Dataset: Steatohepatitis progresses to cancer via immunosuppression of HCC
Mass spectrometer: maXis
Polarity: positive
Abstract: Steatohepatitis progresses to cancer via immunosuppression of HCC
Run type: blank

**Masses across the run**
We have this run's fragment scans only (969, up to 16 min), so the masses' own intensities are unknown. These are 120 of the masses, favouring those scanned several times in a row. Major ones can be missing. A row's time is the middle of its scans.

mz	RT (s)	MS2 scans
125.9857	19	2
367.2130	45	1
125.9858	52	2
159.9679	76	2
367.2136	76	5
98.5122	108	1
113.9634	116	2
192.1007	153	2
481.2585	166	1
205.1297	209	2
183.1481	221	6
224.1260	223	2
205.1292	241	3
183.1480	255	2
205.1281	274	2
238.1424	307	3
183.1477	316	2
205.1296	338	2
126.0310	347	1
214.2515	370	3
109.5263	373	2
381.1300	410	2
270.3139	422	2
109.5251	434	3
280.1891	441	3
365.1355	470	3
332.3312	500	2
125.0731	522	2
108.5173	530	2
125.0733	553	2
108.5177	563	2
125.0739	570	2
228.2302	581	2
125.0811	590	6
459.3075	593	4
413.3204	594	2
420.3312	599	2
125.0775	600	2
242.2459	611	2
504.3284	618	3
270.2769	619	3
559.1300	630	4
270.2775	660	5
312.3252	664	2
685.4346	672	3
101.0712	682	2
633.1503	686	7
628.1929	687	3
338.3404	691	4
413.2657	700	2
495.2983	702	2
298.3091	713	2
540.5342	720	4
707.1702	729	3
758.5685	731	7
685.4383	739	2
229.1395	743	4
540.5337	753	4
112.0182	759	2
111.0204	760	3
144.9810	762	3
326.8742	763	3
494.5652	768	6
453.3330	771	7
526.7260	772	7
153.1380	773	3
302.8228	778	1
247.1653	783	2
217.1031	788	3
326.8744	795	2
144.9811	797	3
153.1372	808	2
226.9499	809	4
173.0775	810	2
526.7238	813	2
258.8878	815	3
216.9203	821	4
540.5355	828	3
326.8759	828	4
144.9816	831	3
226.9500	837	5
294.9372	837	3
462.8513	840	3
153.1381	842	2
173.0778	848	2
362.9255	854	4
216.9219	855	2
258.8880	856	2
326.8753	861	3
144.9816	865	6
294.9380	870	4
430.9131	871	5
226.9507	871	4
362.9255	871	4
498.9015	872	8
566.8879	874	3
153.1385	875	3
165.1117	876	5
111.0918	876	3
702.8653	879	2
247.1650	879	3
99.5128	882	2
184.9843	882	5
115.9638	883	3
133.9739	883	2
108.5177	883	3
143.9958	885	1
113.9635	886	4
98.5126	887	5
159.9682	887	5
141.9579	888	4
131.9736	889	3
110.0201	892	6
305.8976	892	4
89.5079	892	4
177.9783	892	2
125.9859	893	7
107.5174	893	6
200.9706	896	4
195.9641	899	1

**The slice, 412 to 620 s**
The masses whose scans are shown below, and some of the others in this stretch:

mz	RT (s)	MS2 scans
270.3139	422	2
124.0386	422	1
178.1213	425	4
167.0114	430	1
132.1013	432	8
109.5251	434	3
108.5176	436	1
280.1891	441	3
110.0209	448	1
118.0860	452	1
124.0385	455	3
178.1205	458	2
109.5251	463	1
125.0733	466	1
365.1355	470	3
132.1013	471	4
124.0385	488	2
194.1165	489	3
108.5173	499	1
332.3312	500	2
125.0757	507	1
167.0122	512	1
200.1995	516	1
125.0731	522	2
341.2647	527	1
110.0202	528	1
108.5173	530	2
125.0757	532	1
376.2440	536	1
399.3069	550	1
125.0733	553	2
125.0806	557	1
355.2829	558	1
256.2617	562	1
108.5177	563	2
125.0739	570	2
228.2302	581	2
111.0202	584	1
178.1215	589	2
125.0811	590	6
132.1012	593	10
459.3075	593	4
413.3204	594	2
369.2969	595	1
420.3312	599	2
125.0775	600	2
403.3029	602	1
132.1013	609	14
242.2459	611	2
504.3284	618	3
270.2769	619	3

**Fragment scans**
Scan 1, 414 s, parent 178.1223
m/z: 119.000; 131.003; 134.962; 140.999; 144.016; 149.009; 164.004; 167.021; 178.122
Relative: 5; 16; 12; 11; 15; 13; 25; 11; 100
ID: Ion formula probably C11H16NO+. This scan alone may not settle the call.

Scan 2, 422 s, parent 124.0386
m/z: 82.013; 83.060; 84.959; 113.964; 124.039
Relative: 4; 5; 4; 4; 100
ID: Ion formula probably C6H6NO2+. This scan alone may not settle the call.

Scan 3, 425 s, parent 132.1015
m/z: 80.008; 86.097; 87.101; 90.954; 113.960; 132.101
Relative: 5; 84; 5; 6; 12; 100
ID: Losses from the precursor: CH2O2 to 86.097. [M+H]+ of C6H13NO2; a weak lead is Leucine, CC(C)CC(N)C(=O)O or something close to it. Likely class: Carboxylic acids and derivatives.

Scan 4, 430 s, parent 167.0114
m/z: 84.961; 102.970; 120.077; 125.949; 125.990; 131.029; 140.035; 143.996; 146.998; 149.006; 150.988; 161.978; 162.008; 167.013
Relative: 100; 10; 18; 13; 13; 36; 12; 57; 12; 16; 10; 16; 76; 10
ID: Reads as inorganic or metal-containing ion.

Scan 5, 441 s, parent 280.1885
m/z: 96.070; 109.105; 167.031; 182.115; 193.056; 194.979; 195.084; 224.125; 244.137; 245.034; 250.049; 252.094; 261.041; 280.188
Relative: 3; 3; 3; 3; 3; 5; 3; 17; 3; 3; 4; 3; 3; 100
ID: Losses from the precursor: C4H8 to 224.125. Ion formula probably C16H26NO3+. This scan alone may not settle the call.

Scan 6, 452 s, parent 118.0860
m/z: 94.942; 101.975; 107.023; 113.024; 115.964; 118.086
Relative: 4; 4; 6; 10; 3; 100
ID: Ion formula probably C5H12NO2+.

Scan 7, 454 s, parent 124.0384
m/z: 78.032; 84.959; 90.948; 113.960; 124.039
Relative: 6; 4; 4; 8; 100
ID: Losses from the precursor: CH2O2 to 78.032. Composition C6H6NO2+; not identified further. This scan alone may not settle the call.

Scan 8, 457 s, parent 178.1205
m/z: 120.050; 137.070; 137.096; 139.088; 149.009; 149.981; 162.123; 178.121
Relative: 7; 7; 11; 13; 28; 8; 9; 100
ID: Composition C11H16NO+; not identified further. This scan alone may not settle the call.

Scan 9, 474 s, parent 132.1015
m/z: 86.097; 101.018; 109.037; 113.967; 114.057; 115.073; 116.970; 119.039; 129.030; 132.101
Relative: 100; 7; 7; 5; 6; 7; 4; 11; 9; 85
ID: Ion C6H14NO2+, likely [M+H]+ of C6H13NO2; structure open.
Chance of each structure for C6H13NO2 [M+H]+: Isoleucine, CCC(C)C(N)C(=O)O 0.13; Leucine, CC(C)CC(N)C(=O)O 0.05; (2-amino-3-methylbutan-2-yl) formate, CC(C)C(C)(N)OC=O 0.05; not listed 0.77

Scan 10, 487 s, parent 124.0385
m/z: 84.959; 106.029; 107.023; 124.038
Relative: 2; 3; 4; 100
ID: Losses from the precursor: H2O to 106.029. Ion formula probably C6H6NO2+. This scan alone may not settle the call.

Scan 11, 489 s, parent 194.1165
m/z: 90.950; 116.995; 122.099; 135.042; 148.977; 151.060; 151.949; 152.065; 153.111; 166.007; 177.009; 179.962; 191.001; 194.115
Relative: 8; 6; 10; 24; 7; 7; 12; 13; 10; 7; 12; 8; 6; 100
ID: Losses from the precursor: C3H9N to 135.042. No formula scored well. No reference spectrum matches.

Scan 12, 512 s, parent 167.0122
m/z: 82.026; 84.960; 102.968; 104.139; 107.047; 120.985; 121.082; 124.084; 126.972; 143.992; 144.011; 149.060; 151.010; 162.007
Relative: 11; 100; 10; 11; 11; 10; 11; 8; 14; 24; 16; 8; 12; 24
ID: Reads as inorganic or metal-containing ion.

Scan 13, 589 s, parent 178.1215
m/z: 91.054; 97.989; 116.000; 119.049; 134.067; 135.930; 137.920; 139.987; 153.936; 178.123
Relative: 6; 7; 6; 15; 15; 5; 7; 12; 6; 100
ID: Losses from the precursor: C3H9N to 119.049. Composition C11H16NO+; not identified further. This scan alone may not settle the call.

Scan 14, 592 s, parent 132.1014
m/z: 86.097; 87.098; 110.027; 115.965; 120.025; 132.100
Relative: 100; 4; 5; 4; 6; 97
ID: Small ions: 86.097 C5H12N+. Often a marker: 86.097 (leucine or isoleucine immonium); isomers are possible. Candidate ion formulas, none certain: C6H14NO2+, score 0.48. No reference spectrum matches.

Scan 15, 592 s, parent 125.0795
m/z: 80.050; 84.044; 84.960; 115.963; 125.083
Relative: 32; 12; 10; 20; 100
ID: Reads as inorganic or metal-containing ion. This scan alone may not settle the call.

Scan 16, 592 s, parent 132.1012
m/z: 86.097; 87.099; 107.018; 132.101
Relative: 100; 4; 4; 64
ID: [M+H]+ of C6H13NO2; a weak lead is Leucine, CC(C)CC(N)C(=O)O or something close to it. Likely class: Carboxylic acids and derivatives.

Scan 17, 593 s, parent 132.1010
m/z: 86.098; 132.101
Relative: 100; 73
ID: Ion C6H14NO2+, likely [M+H]+ of C6H13NO2; structure open.
Chance of each structure for C6H13NO2 [M+H]+: Isoleucine, CCC(C)C(N)C(=O)O 0.26; Leucine, CC(C)CC(N)C(=O)O 0.04; not listed 0.70

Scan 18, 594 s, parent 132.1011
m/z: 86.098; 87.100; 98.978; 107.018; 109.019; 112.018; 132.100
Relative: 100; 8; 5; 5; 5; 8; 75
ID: Small ions: 86.098 C5H12N+. Often a marker: 86.098 (leucine or isoleucine immonium); isomers are possible. Candidate ion formulas, none certain: C6H14NO2+, score 0.40. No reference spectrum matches.

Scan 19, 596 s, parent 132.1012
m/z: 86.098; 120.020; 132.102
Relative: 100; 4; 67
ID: [M+H]+ of C6H13NO2; a weak lead is Leucine, CC(C)CC(N)C(=O)O or something close to it. Likely class: Carboxylic acids and derivatives.

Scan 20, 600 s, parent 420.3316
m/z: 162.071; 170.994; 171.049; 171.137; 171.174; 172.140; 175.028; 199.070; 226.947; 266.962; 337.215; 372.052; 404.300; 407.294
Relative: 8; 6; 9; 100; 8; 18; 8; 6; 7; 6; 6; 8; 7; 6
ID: Ion formula probably C22H46NO6+.

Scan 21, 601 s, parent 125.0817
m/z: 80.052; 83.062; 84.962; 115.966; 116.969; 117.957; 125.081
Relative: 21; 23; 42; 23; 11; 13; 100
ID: Reads as inorganic or metal-containing ion. This scan alone may not settle the call.

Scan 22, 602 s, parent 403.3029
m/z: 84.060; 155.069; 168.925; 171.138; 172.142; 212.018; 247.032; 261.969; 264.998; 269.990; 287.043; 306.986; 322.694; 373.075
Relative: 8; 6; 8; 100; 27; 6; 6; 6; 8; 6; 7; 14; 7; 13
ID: [M+H]+ of C22H42O6; a weak lead is Triethylene glycol bis(2-ethylhexanoate), CCCCC(CC)C(=O)OCCOCCOCCOC(=O)C(CC)CCCC or something close to it. This scan alone may not settle the call.
Chance of each structure for C22H42O6 [M+H]+: Triethylene glycol bis(2-ethylhexanoate), CCCCC(CC)C(=O)OCCOCCOCCOC(=O)C(CC)CCCC 0.23; 2-[2-(2-octanoyloxyethoxy)ethoxy]ethyl octanoate, CCCCCCCC(=O)OCCOCCOCCOC(=O)CCCCCCC 0.17; 2-[2-[2-(2-ethylhexanoyloxy)ethoxy]ethoxy]ethyl octanoate, CCCCCCCC(=O)OCCOCCOCCOC(=O)C(CC)CCCC 0.04; not listed 0.56

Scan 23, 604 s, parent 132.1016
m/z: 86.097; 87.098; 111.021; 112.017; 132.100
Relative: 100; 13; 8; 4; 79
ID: Losses from the precursor: CH2O2 to 86.097. Small ions: 86.097 C5H12N+. Often a marker: 86.097 (leucine or isoleucine immonium); isomers are possible. Candidate ion formulas, none certain: C6H14NO2+, score 0.44. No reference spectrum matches.

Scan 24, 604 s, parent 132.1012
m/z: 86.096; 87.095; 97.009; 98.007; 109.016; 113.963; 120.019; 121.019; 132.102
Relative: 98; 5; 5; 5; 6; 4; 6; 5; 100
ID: Losses from the precursor: CH2O2 to 86.096. [M+H]+ of C6H13NO2; a weak lead is Leucine, CC(C)CC(N)C(=O)O or something close to it. Likely class: Carboxylic acids and derivatives.

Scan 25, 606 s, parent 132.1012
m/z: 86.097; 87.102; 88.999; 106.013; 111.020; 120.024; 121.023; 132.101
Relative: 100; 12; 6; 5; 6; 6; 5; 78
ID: [M+H]+ of C6H13NO2; a weak lead is Leucine, CC(C)CC(N)C(=O)O or something close to it. Likely class: Carboxylic acids and derivatives. This scan alone may not settle the call.

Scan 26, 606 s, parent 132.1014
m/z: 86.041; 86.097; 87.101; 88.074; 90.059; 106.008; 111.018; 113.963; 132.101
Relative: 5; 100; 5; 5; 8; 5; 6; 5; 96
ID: Losses from the precursor: CH2O2 to 86.097. Ion C6H14NO2+, likely [M+H]+ of C6H13NO2; structure open. This scan alone may not settle the call.
Chance of each structure for C6H13NO2 [M+H]+: 2-(propylamino)propanoic acid, CCCNC(C)C(=O)O 0.09; Leucine, CC(C)CC(N)C(=O)O 0.08; not listed 0.83

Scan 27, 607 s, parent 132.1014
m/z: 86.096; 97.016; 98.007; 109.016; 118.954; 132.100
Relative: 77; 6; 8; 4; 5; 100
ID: Losses from the precursor: CH2O2 to 86.096. Small ions: 86.096 C5H12N+. Often a marker: 86.096 (leucine or isoleucine immonium); isomers are possible. Candidate ion formulas, none certain: C6H14NO2+, score 0.19. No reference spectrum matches.

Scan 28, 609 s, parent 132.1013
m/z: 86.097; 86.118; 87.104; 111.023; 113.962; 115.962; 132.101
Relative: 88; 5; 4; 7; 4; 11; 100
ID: [M+H]+ of C6H13NO2; a weak lead is Leucine, CC(C)CC(N)C(=O)O or something close to it. Likely class: Carboxylic acids and derivatives.

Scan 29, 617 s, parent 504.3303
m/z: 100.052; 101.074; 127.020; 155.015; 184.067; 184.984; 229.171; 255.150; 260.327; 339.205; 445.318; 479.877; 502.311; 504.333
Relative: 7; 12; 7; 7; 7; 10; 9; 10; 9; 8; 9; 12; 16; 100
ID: No formula scored well. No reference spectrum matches.

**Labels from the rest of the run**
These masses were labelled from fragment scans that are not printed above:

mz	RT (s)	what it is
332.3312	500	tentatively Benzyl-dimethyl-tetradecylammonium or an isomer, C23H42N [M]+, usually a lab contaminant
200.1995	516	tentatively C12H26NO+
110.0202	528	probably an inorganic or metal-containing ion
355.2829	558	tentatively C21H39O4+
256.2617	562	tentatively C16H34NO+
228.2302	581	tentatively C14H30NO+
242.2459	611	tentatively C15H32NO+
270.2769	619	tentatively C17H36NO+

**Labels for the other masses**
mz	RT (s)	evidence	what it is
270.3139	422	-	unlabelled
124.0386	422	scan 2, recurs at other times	tentatively C6H6NO2+ (perhaps background, or a peak's tail)
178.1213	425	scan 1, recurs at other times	tentatively C11H16NO+ (perhaps background, or a peak's tail)
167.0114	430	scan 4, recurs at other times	probably an inorganic or metal-containing ion (perhaps background, or a peak's tail)
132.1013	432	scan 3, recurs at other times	tentatively Leucine or an isomer, C6H13NO2 [M+H]+ (perhaps background, or a peak's tail)
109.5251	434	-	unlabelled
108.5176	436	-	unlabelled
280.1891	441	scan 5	tentatively C16H26NO3+
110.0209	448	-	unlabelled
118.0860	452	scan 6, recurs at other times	tentatively C5H12NO2+ (perhaps background, or a peak's tail)
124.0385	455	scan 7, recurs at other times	probably C6H6NO2+ (perhaps background, or a peak's tail)
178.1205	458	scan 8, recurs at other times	probably C11H16NO+ (perhaps background, or a peak's tail)
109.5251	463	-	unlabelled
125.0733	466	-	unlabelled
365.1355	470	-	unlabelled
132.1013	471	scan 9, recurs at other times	probably C6H13NO2 [M+H]+ (perhaps background, or a peak's tail)
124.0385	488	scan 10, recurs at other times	tentatively C6H6NO2+ (perhaps background, or a peak's tail)
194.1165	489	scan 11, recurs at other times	unlabelled (perhaps background, or a peak's tail)
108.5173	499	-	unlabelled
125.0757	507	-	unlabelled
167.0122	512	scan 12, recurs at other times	probably an inorganic or metal-containing ion (perhaps background, or a peak's tail)
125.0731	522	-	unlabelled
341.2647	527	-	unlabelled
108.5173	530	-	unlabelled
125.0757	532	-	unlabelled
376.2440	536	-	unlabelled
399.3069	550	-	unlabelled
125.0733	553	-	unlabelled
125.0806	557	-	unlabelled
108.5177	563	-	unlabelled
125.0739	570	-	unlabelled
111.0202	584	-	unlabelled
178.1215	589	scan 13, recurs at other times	probably C11H16NO+ (perhaps background, or a peak's tail)
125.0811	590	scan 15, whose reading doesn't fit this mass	unlabelled
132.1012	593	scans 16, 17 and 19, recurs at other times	tentatively Leucine or an isomer, C6H13NO2 [M+H]+ (perhaps background, or a peak's tail)
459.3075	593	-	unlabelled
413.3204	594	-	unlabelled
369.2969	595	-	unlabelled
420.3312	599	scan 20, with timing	probably [M+NH4]+ of the molecule that gives 403.3029 (tentatively Triethylene glycol bis(2-ethylhexanoate) or an isomer), usually a lab contaminant
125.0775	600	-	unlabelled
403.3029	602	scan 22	tentatively Triethylene glycol bis(2-ethylhexanoate) or an isomer, C22H42O6 [M+H]+, usually a lab contaminant
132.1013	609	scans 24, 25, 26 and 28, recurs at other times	tentatively Leucine or an isomer, C6H13NO2 [M+H]+ (perhaps background, or a peak's tail)
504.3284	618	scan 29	unlabelled

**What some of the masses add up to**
- At 602 s, 2 masses probably come from one molecule, tentatively Triethylene glycol bis(2-ethylhexanoate) or an isomer (C22H42O6), usually a lab contaminant: 403.3029 [M+H]+ and 420.3312 [M+NH4]+.